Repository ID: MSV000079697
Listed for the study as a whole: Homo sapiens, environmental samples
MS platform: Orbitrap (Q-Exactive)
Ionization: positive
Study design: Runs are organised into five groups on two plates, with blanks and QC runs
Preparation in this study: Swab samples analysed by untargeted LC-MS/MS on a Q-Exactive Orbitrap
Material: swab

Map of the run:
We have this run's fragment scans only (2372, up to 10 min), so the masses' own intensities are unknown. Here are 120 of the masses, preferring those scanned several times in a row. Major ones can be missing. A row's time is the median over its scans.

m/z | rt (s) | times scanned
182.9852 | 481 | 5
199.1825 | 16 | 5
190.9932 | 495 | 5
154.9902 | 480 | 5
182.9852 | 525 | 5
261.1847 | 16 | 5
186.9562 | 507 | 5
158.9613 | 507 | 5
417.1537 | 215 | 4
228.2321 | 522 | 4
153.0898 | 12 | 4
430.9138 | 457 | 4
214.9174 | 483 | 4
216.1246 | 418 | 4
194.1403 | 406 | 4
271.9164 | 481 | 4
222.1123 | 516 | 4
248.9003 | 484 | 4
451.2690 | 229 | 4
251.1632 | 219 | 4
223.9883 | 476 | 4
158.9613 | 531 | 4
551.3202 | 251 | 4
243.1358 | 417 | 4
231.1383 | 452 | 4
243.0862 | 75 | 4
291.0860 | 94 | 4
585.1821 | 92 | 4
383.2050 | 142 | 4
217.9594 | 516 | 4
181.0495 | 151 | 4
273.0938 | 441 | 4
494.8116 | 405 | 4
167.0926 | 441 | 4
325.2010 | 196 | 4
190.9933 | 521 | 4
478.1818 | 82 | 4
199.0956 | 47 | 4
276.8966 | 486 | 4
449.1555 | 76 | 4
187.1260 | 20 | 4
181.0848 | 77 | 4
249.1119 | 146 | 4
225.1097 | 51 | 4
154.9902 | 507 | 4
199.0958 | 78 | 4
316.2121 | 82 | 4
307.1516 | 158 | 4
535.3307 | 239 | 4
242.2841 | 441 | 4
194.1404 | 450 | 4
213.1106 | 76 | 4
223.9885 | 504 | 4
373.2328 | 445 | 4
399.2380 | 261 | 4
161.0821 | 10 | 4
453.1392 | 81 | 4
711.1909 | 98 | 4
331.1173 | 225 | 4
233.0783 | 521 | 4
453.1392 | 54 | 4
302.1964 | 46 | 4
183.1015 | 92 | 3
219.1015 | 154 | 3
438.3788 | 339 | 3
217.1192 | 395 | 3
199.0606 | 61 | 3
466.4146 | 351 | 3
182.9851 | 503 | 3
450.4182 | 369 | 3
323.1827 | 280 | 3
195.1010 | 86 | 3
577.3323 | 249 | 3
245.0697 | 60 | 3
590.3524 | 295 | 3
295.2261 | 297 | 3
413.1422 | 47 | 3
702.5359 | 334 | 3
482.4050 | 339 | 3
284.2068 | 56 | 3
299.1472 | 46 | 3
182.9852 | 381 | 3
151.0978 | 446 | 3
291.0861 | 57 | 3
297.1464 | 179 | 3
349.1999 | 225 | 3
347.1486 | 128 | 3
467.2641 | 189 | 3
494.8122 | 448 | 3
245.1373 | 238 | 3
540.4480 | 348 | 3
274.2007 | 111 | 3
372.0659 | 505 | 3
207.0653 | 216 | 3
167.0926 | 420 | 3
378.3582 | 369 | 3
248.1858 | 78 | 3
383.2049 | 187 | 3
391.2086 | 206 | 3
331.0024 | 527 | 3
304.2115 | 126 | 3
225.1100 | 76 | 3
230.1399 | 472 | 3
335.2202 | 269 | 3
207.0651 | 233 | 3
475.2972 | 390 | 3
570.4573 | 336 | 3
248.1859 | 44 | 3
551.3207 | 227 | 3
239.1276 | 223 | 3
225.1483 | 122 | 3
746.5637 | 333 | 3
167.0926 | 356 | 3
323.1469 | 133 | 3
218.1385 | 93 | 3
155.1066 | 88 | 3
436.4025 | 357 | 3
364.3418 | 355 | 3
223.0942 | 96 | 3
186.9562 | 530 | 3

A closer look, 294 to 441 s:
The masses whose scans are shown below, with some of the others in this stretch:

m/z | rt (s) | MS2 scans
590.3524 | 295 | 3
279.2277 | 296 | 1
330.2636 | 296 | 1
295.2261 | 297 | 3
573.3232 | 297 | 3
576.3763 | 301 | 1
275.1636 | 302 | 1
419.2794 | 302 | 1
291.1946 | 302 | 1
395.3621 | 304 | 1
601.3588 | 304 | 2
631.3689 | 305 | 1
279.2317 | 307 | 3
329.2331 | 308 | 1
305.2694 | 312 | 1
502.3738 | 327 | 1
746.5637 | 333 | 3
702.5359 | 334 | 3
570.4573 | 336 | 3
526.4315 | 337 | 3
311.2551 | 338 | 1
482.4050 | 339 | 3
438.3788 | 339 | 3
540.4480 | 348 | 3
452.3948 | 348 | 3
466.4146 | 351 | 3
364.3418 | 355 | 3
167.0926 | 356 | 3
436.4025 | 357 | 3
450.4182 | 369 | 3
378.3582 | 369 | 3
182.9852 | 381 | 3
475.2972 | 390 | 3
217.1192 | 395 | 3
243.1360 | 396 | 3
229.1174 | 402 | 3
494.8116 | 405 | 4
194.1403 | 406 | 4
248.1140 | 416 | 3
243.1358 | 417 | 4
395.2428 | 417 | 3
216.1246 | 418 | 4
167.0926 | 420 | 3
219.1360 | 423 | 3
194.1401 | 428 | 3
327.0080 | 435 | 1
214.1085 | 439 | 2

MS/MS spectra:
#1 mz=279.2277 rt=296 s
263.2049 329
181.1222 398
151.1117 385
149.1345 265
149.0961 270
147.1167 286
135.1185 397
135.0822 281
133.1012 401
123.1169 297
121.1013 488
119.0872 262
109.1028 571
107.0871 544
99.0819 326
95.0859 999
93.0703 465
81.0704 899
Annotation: No formula scored well. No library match.

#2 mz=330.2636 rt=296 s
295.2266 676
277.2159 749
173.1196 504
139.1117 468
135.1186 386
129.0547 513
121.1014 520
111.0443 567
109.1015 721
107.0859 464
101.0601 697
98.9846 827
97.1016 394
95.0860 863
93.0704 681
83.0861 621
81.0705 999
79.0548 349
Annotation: The ion is C18H36NO4+.
Peaks: 295.2266: C18H31O3+ loss of H2O + NH3; 277.2159: C18H29O2+ loss of 2 H2O + NH3; 173.1196: C12H15N+•; 139.1117: C9H15O+; 129.0547: C6H9O3+; 111.0443: C6H7O2+; 109.1015: C8H13+; 107.0859: C8H11+; 101.0601: C5H9O2+; 97.1016: C7H13+; 95.0860: C7H11+; 93.0704: C7H9+; 83.0861: C6H11+; 81.0705: C6H9+; 79.0548: C6H7+

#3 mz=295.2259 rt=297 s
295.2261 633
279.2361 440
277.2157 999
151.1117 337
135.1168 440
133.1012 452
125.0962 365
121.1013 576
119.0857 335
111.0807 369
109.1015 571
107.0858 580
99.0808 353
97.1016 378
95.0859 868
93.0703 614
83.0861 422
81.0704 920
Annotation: The ion is C18H31O3+.
Peaks: 295.2261: precursor; 277.2157: C18H29O2+ loss of H2O; 151.1117: C10H15O+; 135.1168: C10H15+; 133.1012: C10H13+; 119.0857: C9H11+; 111.0807: C7H11O+; 109.1015: C8H13+; 107.0858: C8H11+; 99.0808: C6H11O+; 97.1016: C7H13+; 95.0859: C7H11+; 93.0703: C7H9+; 83.0861: C6H11+; 81.0704: C6H9+

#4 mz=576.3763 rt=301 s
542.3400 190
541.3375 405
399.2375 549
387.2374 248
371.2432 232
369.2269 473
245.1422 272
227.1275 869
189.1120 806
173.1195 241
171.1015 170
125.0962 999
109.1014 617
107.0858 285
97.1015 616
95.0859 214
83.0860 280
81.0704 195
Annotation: The ion is C29H54NO10+.
Peaks: 541.3375: C29H49O9+ loss of H2O + NH3; 399.2375: C21H35O7+; 387.2374: C20H35O7+; 371.2432: C20H35O6+; 369.2269: C20H33O6+; 245.1422: C15H19NO2+•; 227.1275: C12H19O4+; 189.1120: C9H17O4+; 173.1195: C12H15N+•; 171.1015: C9H15O3+; 109.1014: C8H13+; 107.0858: C8H11+; 97.1015: C7H13+; 95.0859: C7H11+; 83.0860: C6H11+; 81.0704: C6H9+

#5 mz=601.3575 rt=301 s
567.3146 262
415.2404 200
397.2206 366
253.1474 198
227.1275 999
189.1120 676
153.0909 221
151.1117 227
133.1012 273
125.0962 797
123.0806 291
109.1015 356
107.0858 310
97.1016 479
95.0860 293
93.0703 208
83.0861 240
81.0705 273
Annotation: The ion is C31H53O11+. This ion alone may not settle the call.
Peaks: 227.1275: C12H19O4+; 189.1120: C9H17O4+; 153.0909: C9H13O2+; 151.1117: C10H15O+; 133.1012: C10H13+; 109.1015: C8H13+; 107.0858: C8H11+; 97.1016: C7H13+; 95.0860: C7H11+; 93.0703: C7H9+; 83.0861: C6H11+; 81.0705: C6H9+

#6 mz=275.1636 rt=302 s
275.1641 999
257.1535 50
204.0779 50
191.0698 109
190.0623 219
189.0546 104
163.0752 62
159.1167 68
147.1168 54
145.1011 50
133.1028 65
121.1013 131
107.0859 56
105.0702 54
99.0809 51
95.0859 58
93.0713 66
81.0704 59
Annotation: The ion is C17H23O3+.
Peaks: 275.1641: precursor; 257.1535: C17H21O2+ loss of H2O; 204.0779: C12H12O3+•; 191.0698: C11H11O3+ loss of C6H12; 190.0623: C11H10O3+•; 189.0546: C11H9O3+ loss of C6H14; 163.0752: C10H11O2+; 159.1167: C12H15+; 147.1168: C11H15+; 145.1011: C11H13+; 107.0859: C8H11+; 105.0702: C8H9+; 99.0809: C6H11O+; 95.0859: C7H11+; 81.0704: C6H9+

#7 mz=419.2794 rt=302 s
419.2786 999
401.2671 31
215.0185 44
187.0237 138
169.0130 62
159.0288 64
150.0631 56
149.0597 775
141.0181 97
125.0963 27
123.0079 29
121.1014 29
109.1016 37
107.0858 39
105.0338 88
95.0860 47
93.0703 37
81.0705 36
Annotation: Precursor ion composition C25H39O5+; no structure assigned.
Peaks: 419.2786: precursor; 169.0130: C7H5O5+; 159.0288: C6H7O5+; 149.0597: C9H9O2+; 141.0181: C6H5O4+; 109.1016: C8H13+; 107.0858: C8H11+; 105.0338: C7H5O+; 95.0860: C7H11+; 93.0703: C7H9+; 81.0705: C6H9+

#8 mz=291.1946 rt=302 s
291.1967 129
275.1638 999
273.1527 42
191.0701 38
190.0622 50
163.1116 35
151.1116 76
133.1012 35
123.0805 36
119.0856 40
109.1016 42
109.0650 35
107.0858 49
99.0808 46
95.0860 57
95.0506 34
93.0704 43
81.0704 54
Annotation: The ion is C18H27O3+.
Peaks: 291.1967: precursor; 275.1638: C17H23O3+ loss of CH4; 151.1116: C10H15O+; 119.0856: C9H11+; 109.1016: C8H13+; 107.0858: C8H11+; 99.0808: C6H11O+; 95.0860: C7H11+; 93.0704: C7H9+; 81.0704: C6H9+

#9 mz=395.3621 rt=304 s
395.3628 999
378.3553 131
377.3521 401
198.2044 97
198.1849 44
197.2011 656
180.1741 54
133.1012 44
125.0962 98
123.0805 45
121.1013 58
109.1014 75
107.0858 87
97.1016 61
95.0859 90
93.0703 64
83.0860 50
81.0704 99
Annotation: Tentative composition C24H47N2O2+.
Peaks: 395.3628: precursor; 377.3521: C24H45N2O+ loss of H2O; 198.1849: C12H24NO+; 197.2011: C12H25N2+; 180.1741: C12H22N+; 133.1012: C10H13+; 109.1014: C8H13+; 107.0858: C8H11+; 97.1016: C7H13+; 95.0859: C7H11+; 93.0703: C7H9+; 83.0860: C6H11+; 81.0704: C6H9+

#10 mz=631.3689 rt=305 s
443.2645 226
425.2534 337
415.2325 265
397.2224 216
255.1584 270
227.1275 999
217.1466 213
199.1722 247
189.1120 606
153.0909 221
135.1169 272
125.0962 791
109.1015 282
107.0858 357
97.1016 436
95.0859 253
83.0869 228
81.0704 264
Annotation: Likely formula C32H54O12 ([M+H]+, ion C32H55O12+).
Peaks: 443.2645: C23H39O8+; 425.2534: C23H37O7+; 415.2325: C21H35O8+; 397.2224: C21H33O7+; 255.1584: C14H23O4+; 227.1275: C12H19O4+; 189.1120: C9H17O4+; 153.0909: C9H13O2+; 135.1169: C10H15+; 109.1015: C8H13+; 107.0858: C8H11+; 97.1016: C7H13+; 95.0859: C7H11+; 81.0704: C6H9+

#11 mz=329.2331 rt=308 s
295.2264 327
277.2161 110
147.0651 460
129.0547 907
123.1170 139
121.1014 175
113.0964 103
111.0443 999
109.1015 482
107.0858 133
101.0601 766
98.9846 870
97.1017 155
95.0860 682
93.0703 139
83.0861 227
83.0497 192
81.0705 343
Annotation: The ion is C18H33O5+.
Peaks: 147.0651: C6H11O4+; 129.0547: C6H9O3+; 123.1170: C9H15+; 113.0964: C7H13O+; 111.0443: C6H7O2+; 109.1015: C8H13+; 107.0858: C8H11+; 101.0601: C5H9O2+; 97.1017: C7H13+; 95.0860: C7H11+; 93.0703: C7H9+; 83.0861: C6H11+; 83.0497: C5H7O+; 81.0705: C6H9+

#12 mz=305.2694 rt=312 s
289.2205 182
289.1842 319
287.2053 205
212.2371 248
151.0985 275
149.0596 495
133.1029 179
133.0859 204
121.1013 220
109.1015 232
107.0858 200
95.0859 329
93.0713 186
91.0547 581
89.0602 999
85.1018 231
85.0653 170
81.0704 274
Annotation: Likely formula C17H36O4 ([M+H]+, ion C17H37O4+).
Structure candidates for C17H36O4 [M+H]+, most likely first: 2-[2-(2-undecoxyethoxy)ethoxy]ethanol, CCCCCCCCCCCOCCOCCOCCO 0.47; not listed 0.53
Peaks: 109.1015: C8H13+; 107.0858: C8H11+; 95.0859: C7H11+; 91.0547: C7H7+; 85.1018: C6H13+; 85.0653: C5H9O+; 81.0704: C6H9+

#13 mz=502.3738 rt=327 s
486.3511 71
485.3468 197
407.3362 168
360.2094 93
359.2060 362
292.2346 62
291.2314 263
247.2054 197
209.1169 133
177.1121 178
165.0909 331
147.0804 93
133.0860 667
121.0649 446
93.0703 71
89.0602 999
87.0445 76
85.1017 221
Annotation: The ion is C27H52NO7+. Likely class: Benzene and substituted derivatives.
Peaks: 485.3468: C27H49O7+ loss of NH3; 407.3362: C22H47O6+ loss of C5H5NO; 359.2060: C18H31O7+; 247.2054: C17H27O+; 209.1169: C12H17O3+; 165.0909: C10H13O2+; 147.0804: C10H11O+; 121.0649: C8H9O+; 93.0703: C7H9+; 87.0445: C4H7O2+; 85.1017: C6H13+

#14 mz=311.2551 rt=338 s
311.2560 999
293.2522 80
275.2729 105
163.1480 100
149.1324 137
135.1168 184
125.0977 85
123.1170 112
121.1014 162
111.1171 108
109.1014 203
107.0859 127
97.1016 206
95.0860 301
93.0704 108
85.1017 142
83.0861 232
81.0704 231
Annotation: Likely formula C17H36O3 ([M+Na]+, ion C17H36NaO3+). This ion alone may not settle the call.
Peaks: 311.2560: precursor; 163.1480: C12H19+; 149.1324: C11H17+; 135.1168: C10H15+; 123.1170: C9H15+; 111.1171: C8H15+; 109.1014: C8H13+; 107.0859: C8H11+; 97.1016: C7H13+; 95.0860: C7H11+; 93.0704: C7H9+; 85.1017: C6H13+; 83.0861: C6H11+; 81.0704: C6H9+

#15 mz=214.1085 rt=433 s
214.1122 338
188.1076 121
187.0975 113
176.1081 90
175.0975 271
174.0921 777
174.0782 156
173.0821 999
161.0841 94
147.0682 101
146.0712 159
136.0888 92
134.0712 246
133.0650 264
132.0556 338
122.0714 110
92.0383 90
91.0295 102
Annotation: The ion is C11H12N5+.
Peaks: 187.0975: C10H11N4+ loss of HCN; 174.0782: C8H8N5+ loss of C3H4; 173.0821: C9H9N4+ loss of C2H3N; 146.0712: C8H8N3+ loss of C3H4N2; 134.0712: C7H8N3+ loss of C4H4N2; 132.0556: C7H6N3+ loss of C4H6N2; 122.0714: C6H8N3+ loss of C5H4N2; 91.0295: C5H3N2+

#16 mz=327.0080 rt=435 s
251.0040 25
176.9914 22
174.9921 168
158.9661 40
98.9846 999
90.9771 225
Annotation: Tentative composition C9H19Cl3O4P+.

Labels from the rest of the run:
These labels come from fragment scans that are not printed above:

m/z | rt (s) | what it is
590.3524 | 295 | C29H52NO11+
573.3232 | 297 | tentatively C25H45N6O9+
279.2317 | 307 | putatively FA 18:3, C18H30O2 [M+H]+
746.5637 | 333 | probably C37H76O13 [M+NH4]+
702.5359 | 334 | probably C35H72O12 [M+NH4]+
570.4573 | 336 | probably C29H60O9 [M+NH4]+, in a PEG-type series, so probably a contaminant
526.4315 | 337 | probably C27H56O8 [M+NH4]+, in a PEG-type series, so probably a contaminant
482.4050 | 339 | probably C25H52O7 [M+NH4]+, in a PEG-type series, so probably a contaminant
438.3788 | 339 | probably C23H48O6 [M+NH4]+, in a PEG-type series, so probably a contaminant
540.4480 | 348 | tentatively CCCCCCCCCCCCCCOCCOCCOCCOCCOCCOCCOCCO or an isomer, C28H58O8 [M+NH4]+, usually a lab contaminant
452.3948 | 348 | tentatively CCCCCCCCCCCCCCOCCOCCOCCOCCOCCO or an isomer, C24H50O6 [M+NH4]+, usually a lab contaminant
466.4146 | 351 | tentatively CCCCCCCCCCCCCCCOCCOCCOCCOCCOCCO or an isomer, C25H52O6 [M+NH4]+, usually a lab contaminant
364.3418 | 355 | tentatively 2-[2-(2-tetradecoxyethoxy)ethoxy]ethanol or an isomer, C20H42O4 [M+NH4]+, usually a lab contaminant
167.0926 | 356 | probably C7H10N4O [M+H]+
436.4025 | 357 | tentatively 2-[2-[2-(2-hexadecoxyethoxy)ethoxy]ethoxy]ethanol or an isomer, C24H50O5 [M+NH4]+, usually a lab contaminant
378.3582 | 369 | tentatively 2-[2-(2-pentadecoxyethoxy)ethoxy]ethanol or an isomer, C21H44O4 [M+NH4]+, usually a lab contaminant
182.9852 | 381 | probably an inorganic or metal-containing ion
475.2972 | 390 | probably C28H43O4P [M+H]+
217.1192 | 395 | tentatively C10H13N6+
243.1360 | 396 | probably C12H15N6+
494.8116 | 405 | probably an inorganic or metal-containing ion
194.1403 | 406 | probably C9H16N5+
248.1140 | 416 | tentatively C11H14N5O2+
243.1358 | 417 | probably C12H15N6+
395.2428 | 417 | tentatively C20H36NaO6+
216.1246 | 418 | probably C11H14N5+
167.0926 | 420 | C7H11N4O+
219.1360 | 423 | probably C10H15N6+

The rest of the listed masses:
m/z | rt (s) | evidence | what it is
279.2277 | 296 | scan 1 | not assigned
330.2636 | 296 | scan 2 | C18H36NO4+
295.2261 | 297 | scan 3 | C18H31O3+
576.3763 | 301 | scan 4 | C29H54NO10+
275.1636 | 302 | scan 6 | C17H23O3+
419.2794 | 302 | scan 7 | C25H39O5+
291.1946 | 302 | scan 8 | C18H27O3+
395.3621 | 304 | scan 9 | tentatively C24H47N2O2+
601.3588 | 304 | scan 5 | probably C31H53O11+
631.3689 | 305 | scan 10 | probably C32H54O12 [M+H]+
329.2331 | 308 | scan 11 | C18H33O5+
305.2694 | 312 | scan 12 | probably C17H36O4 [M+H]+
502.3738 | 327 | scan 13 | C27H52NO7+, in a PEG-type series, so probably a contaminant
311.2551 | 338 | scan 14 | probably C17H36O3 [M+Na]+
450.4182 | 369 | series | likely an ethoxylated polymer, one of a series 44.026 Da apart in neutral mass
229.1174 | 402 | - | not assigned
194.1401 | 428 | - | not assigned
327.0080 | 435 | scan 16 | tentatively C9H19Cl3O4P+
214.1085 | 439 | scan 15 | C11H12N5+